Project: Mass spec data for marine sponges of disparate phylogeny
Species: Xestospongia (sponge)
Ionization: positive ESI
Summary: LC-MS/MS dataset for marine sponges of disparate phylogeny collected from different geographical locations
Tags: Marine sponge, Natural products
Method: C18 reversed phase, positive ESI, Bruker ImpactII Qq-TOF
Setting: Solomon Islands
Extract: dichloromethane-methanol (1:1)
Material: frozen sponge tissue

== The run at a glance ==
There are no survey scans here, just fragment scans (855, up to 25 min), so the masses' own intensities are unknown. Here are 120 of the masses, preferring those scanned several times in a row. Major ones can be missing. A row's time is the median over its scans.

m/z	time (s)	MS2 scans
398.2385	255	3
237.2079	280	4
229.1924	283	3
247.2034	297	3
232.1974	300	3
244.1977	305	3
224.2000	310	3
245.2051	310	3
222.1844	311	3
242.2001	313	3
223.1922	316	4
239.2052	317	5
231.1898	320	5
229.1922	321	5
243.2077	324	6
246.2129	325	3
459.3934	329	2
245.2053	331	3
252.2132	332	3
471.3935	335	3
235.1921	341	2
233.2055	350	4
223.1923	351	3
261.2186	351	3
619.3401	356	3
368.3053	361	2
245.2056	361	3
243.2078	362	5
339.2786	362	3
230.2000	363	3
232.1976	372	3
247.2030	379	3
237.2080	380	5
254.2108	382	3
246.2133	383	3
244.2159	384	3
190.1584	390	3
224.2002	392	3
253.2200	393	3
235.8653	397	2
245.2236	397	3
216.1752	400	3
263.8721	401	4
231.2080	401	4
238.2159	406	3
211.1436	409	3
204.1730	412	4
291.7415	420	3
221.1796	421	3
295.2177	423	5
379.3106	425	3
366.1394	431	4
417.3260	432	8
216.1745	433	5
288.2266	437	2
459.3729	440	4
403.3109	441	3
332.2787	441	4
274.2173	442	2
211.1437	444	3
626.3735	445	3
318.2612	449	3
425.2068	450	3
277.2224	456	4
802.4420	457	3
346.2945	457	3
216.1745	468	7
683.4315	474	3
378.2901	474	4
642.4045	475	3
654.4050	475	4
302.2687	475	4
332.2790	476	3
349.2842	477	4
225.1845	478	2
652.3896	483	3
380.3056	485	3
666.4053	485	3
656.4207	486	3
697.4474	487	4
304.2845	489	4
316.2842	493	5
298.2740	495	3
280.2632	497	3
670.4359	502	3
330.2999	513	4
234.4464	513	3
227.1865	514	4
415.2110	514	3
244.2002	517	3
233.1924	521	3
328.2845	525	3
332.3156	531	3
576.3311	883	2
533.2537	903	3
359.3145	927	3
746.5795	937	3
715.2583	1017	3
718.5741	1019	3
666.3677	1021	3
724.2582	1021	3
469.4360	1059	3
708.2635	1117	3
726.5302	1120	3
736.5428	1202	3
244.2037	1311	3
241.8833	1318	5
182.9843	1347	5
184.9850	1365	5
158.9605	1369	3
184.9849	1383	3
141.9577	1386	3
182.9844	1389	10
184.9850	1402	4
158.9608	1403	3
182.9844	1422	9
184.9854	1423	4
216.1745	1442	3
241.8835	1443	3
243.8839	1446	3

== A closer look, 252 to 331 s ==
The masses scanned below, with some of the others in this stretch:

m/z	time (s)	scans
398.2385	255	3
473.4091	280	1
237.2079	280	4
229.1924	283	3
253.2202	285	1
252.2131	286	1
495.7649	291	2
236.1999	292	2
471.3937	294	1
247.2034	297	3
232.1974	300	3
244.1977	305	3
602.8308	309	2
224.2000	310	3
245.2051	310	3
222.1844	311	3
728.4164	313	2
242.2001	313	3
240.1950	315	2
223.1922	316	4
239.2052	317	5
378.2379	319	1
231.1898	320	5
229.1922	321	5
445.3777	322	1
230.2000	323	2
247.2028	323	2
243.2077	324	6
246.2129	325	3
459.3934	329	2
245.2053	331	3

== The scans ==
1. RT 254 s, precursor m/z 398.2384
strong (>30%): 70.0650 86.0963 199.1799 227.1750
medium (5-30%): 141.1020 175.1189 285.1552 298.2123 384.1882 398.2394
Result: Low-mass fragments fit 86.0963 C5H12N+, 70.0650 C4H8N+. Often a marker: 86.0963 (leucine or isoleucine immonium), 70.0650 (proline immonium); isomers are possible. No confident formula. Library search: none.

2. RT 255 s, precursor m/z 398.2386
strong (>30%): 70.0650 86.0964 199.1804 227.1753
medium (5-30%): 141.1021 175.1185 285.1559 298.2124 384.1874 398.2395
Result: Low-mass fragments fit 86.0964 C5H12N+, 70.0650 C4H8N+. Often a marker: 86.0964 (leucine or isoleucine immonium), 70.0650 (proline immonium); isomers are possible. No confident formula. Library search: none.

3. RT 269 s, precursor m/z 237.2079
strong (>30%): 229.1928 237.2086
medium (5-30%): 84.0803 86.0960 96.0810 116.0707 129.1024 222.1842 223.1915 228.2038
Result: Low-mass fragments fit 96.0810 C6H10N+, 86.0960 C5H12N+, 84.0803 C5H10N+. Often a marker: 86.0960 (leucine or isoleucine immonium), 84.0803 (lysine or pipecolate immonium); isomers are possible. No confident formula. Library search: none.

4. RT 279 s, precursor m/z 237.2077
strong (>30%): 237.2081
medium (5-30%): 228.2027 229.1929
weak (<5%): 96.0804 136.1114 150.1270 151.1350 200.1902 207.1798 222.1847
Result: Low-mass fragments fit 96.0804 C6H10N+. No confident formula. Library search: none.

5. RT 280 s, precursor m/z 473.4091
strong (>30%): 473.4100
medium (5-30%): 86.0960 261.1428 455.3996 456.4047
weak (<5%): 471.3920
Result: Composition C30H53N2O2+; not identified further.
Peak formulas, by exact mass: m/z 86.0960 C5H12N+; m/z 455.3996 C30H51N2O+ loss of H2O; m/z 473.4100 C30H53N2O2+ (precursor)
Ranked candidates for C30H52N2O2 [M+H]+: 0.09 CC1CN2CCCC3CCCCCCC4OC5C(CCCCCC(C1=O)C32)CCCN5CC4C; 0.05 CC1CC(O)(CCCCc2ccc(CCCCC3(O)CC(C)N(C)CC3C)cc2)C(C)CN1C; 0.04 lissodendoric acid B, NCCCCCCCCCCC12C=C3C=C(C(=O)O)C1CCN(CCCCCCCCCC3)C2; 0.82 not listed

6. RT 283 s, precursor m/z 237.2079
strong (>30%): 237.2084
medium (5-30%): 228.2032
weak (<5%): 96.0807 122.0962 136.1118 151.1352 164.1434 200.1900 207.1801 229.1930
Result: Low-mass fragments fit 164.1434 C11H18N+, 136.1118 C9H14N+, 122.0962 C8H12N+, 96.0807 C6H10N+. No confident formula. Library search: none.

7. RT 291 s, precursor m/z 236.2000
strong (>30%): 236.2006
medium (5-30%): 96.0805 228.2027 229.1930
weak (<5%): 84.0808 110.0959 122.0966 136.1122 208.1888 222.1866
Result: Composition C15H26NO+; not identified further. A better scan would help confirm this.
Peak formulas, by exact mass: m/z 84.0808 C5H10N+; m/z 96.0805 C6H10N+; m/z 110.0959 C7H12N+; m/z 122.0966 C8H12N+; m/z 136.1122 C9H14N+; m/z 222.1866 C14H24NO+ loss of CH2; m/z 236.2006 C15H26NO+ (precursor)

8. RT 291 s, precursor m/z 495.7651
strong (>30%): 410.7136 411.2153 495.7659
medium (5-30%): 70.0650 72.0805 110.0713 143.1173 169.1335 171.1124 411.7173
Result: Low-mass fragments fit 72.0805 C4H10N+, 70.0650 C4H8N+. Often a marker: 70.0650 (proline immonium); isomers are possible. No confident formula. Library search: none.

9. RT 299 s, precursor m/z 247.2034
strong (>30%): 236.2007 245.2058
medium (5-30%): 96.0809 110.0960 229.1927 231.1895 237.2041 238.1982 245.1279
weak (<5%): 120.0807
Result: Losses from the precursor: H2O to 229.1927. No confident formula. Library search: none.

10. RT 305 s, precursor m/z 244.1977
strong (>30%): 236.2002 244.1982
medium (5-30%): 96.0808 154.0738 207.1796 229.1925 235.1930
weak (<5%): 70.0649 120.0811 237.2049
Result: No confident formula. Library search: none.

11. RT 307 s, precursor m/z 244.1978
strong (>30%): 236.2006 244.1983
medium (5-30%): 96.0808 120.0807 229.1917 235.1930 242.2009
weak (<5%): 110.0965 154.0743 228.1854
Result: No confident formula. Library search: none.

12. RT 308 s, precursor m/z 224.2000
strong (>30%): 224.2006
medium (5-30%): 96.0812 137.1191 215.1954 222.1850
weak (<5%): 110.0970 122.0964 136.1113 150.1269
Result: Ion formula probably C14H26NO+.

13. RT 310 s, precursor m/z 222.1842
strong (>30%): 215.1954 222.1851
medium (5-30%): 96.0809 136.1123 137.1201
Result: Ion formula probably C14H24NO+. A better scan would help confirm this.

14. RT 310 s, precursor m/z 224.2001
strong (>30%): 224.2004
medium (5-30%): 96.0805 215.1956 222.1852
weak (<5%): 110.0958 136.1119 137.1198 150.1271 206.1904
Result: Ion formula probably C14H26NO+.

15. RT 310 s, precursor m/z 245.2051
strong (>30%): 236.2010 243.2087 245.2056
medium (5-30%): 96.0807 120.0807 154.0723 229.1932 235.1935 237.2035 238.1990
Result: No confident formula. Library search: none.

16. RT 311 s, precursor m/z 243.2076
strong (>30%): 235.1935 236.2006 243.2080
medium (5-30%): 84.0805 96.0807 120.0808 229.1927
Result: Low-mass fragments fit 96.0807 C6H10N+, 84.0805 C5H10N+. No confident formula. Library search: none.

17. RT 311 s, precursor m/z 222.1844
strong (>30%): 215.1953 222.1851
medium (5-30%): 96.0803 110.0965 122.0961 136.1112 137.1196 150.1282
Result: Likely formula C14H23NO ([M+H]+, ion C14H24NO+). A better scan would help confirm this.
Peak formulas, by exact mass: m/z 96.0803 C6H10N+; m/z 110.0965 C7H12N+; m/z 122.0961 C8H12N+; m/z 136.1112 C9H14N+ loss of C5H10O; m/z 150.1282 C10H16N+ loss of C4H8O; m/z 222.1851 C14H24NO+ (precursor)
Ranked candidates for C14H23NO [M+H]+: 0.15 C#CCN1CCCC2(CCOC(C)(C)C2)C1; 0.85 not listed

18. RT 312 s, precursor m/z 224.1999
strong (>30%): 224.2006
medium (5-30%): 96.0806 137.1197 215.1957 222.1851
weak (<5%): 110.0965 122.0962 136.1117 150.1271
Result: Ion formula probably C14H26NO+.

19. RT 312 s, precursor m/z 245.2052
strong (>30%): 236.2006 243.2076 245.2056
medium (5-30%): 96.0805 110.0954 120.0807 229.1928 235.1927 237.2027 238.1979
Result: No confident formula. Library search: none.

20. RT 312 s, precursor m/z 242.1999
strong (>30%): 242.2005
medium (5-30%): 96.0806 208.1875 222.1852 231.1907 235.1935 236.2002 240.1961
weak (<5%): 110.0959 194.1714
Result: No confident formula. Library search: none.

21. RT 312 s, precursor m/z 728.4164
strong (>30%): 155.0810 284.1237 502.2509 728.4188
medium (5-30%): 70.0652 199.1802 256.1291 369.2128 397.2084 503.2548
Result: Low-mass fragments fit 70.0652 C4H8N+. No confident formula. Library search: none.

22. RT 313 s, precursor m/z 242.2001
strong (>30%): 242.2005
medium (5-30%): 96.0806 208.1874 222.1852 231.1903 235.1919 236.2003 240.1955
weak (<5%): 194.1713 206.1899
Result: No confident formula. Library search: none.

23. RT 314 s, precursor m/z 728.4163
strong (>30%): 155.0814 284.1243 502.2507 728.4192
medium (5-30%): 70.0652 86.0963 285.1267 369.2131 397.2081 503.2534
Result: Low-mass fragments fit 86.0963 C5H12N+, 70.0652 C4H8N+. No confident formula. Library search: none.

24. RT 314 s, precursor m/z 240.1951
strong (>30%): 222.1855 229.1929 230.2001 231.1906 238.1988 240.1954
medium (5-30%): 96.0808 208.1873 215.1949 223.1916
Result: Ion formula probably C14H26NO2+. Much of the strong signal is not assigned to this ion.

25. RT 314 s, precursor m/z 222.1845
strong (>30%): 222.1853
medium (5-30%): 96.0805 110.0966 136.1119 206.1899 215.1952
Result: Likely formula C14H23NO ([M+H]+, ion C14H24NO+).
Peak formulas, by exact mass: m/z 96.0805 C6H10N+; m/z 110.0966 C7H12N+; m/z 136.1119 C9H14N+ loss of C5H10O; m/z 222.1853 C14H24NO+ (precursor)
Ranked candidates for C14H23NO [M+H]+: 0.18 C#CCN1CCCC2(CCOC(C)(C)C2)C1; 0.82 not listed

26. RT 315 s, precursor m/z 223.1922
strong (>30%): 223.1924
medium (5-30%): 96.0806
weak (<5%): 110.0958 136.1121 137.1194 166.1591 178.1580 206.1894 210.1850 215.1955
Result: Low-mass fragments fit 166.1591 C11H20N+, 136.1121 C9H14N+, 96.0806 C6H10N+. No confident formula. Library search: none.

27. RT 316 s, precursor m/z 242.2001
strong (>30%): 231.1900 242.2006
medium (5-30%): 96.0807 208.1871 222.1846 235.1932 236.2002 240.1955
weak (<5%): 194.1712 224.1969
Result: No confident formula. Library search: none.

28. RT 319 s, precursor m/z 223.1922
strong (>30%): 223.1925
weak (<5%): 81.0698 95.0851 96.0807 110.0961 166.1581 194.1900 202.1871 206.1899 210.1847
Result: Low-mass fragments fit 110.0961 C7H12N+, 96.0807 C6H10N+. Candidate ion formulas, none certain: C12H23N4+, score 0.14. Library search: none.

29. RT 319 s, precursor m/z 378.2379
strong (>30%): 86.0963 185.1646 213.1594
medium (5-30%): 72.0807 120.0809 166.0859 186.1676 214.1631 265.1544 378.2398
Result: Likely formula C20H31N3O4 ([M+H]+, ion C20H32N3O4+). Likely class: Polypeptides.
Peak formulas, by exact mass: m/z 72.0807 C4H10N+; m/z 86.0963 C5H12N+; m/z 166.0859 C9H12NO2+; m/z 185.1646 C10H21N2O+; m/z 213.1594 C11H21N2O2+; m/z 265.1544 C14H21N2O3+; m/z 378.2398 C20H32N3O4+ (precursor)
Ranked candidates for C20H31N3O4 [M+H]+: 0.44 Ile-Val-Phe, CCC(C)C(N)C(=O)NC(C(=O)NC(Cc1ccccc1)C(=O)O)C(C)C; 0.04 Leu-Val-Phe, CC(C)CC(N)C(=O)NC(C(=O)NC(Cc1ccccc1)C(=O)O)C(C)C; 0.03 Val-Ile-Phe, CCC(C)C(NC(=O)C(N)C(C)C)C(=O)NC(Cc1ccccc1)C(=O)O; 0.49 not listed

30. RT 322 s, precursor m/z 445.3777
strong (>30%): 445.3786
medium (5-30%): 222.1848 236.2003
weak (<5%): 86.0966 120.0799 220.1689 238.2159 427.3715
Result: Likely formula C28H48N2O2 ([M+H]+, ion C28H49N2O2+).
Peak formulas, by exact mass: m/z 86.0966 C5H12N+; m/z 220.1689 C14H22NO+; m/z 222.1848 C14H24NO+; m/z 236.2003 C15H26NO+; m/z 238.2159 C15H28NO+; m/z 445.3786 C28H49N2O2+ (precursor)

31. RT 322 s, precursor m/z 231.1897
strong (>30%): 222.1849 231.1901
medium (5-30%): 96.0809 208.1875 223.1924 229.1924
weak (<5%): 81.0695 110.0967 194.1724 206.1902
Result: No confident formula. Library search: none.

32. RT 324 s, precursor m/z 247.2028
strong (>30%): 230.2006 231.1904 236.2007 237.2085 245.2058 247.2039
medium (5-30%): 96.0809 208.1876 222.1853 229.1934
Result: Losses from the precursor: H2O to 229.1934. No confident formula. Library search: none.

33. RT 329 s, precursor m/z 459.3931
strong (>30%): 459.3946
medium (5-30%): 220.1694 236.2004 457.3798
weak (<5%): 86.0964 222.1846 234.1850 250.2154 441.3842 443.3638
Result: Likely formula C29H50N2O2 ([M+H]+, ion C29H51N2O2+).
Peak formulas, by exact mass: m/z 86.0964 C5H12N+; m/z 220.1694 C14H22NO+; m/z 222.1846 C14H24NO+; m/z 234.1850 C15H24NO+; m/z 236.2004 C15H26NO+; m/z 250.2154 C16H28NO+; m/z 441.3842 C29H49N2O+ loss of H2O; m/z 443.3638 C28H47N2O2+ loss of CH4; m/z 459.3946 C29H51N2O2+ (precursor)

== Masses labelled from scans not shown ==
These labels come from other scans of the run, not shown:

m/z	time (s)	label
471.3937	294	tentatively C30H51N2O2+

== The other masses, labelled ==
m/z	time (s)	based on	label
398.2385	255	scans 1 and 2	not assigned
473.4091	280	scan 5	C30H53N2O2+
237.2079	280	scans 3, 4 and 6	not assigned
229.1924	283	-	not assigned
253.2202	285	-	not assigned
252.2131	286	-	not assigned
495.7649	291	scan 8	not assigned
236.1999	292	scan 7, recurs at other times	probably C15H26NO+ (perhaps background, or a peak's tail)
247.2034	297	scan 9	not assigned
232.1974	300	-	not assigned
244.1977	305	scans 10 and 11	not assigned
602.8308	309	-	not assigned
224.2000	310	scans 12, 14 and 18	tentatively C14H26NO+
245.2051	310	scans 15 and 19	not assigned
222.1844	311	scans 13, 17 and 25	probably C14H23NO [M+H]+
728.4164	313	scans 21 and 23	not assigned
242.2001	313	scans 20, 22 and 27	not assigned
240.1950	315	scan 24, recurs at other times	tentatively C14H26NO2+ (the spectrum may be mixed) (perhaps background, or a peak's tail)
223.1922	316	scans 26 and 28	not assigned
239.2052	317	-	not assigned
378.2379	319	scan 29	probably C20H31N3O4 [M+H]+
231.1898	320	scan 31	not assigned
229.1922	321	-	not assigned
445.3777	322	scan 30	probably C28H48N2O2 [M+H]+
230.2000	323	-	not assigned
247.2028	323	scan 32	not assigned
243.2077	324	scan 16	not assigned
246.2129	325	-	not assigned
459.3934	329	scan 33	probably C29H50N2O2 [M+H]+
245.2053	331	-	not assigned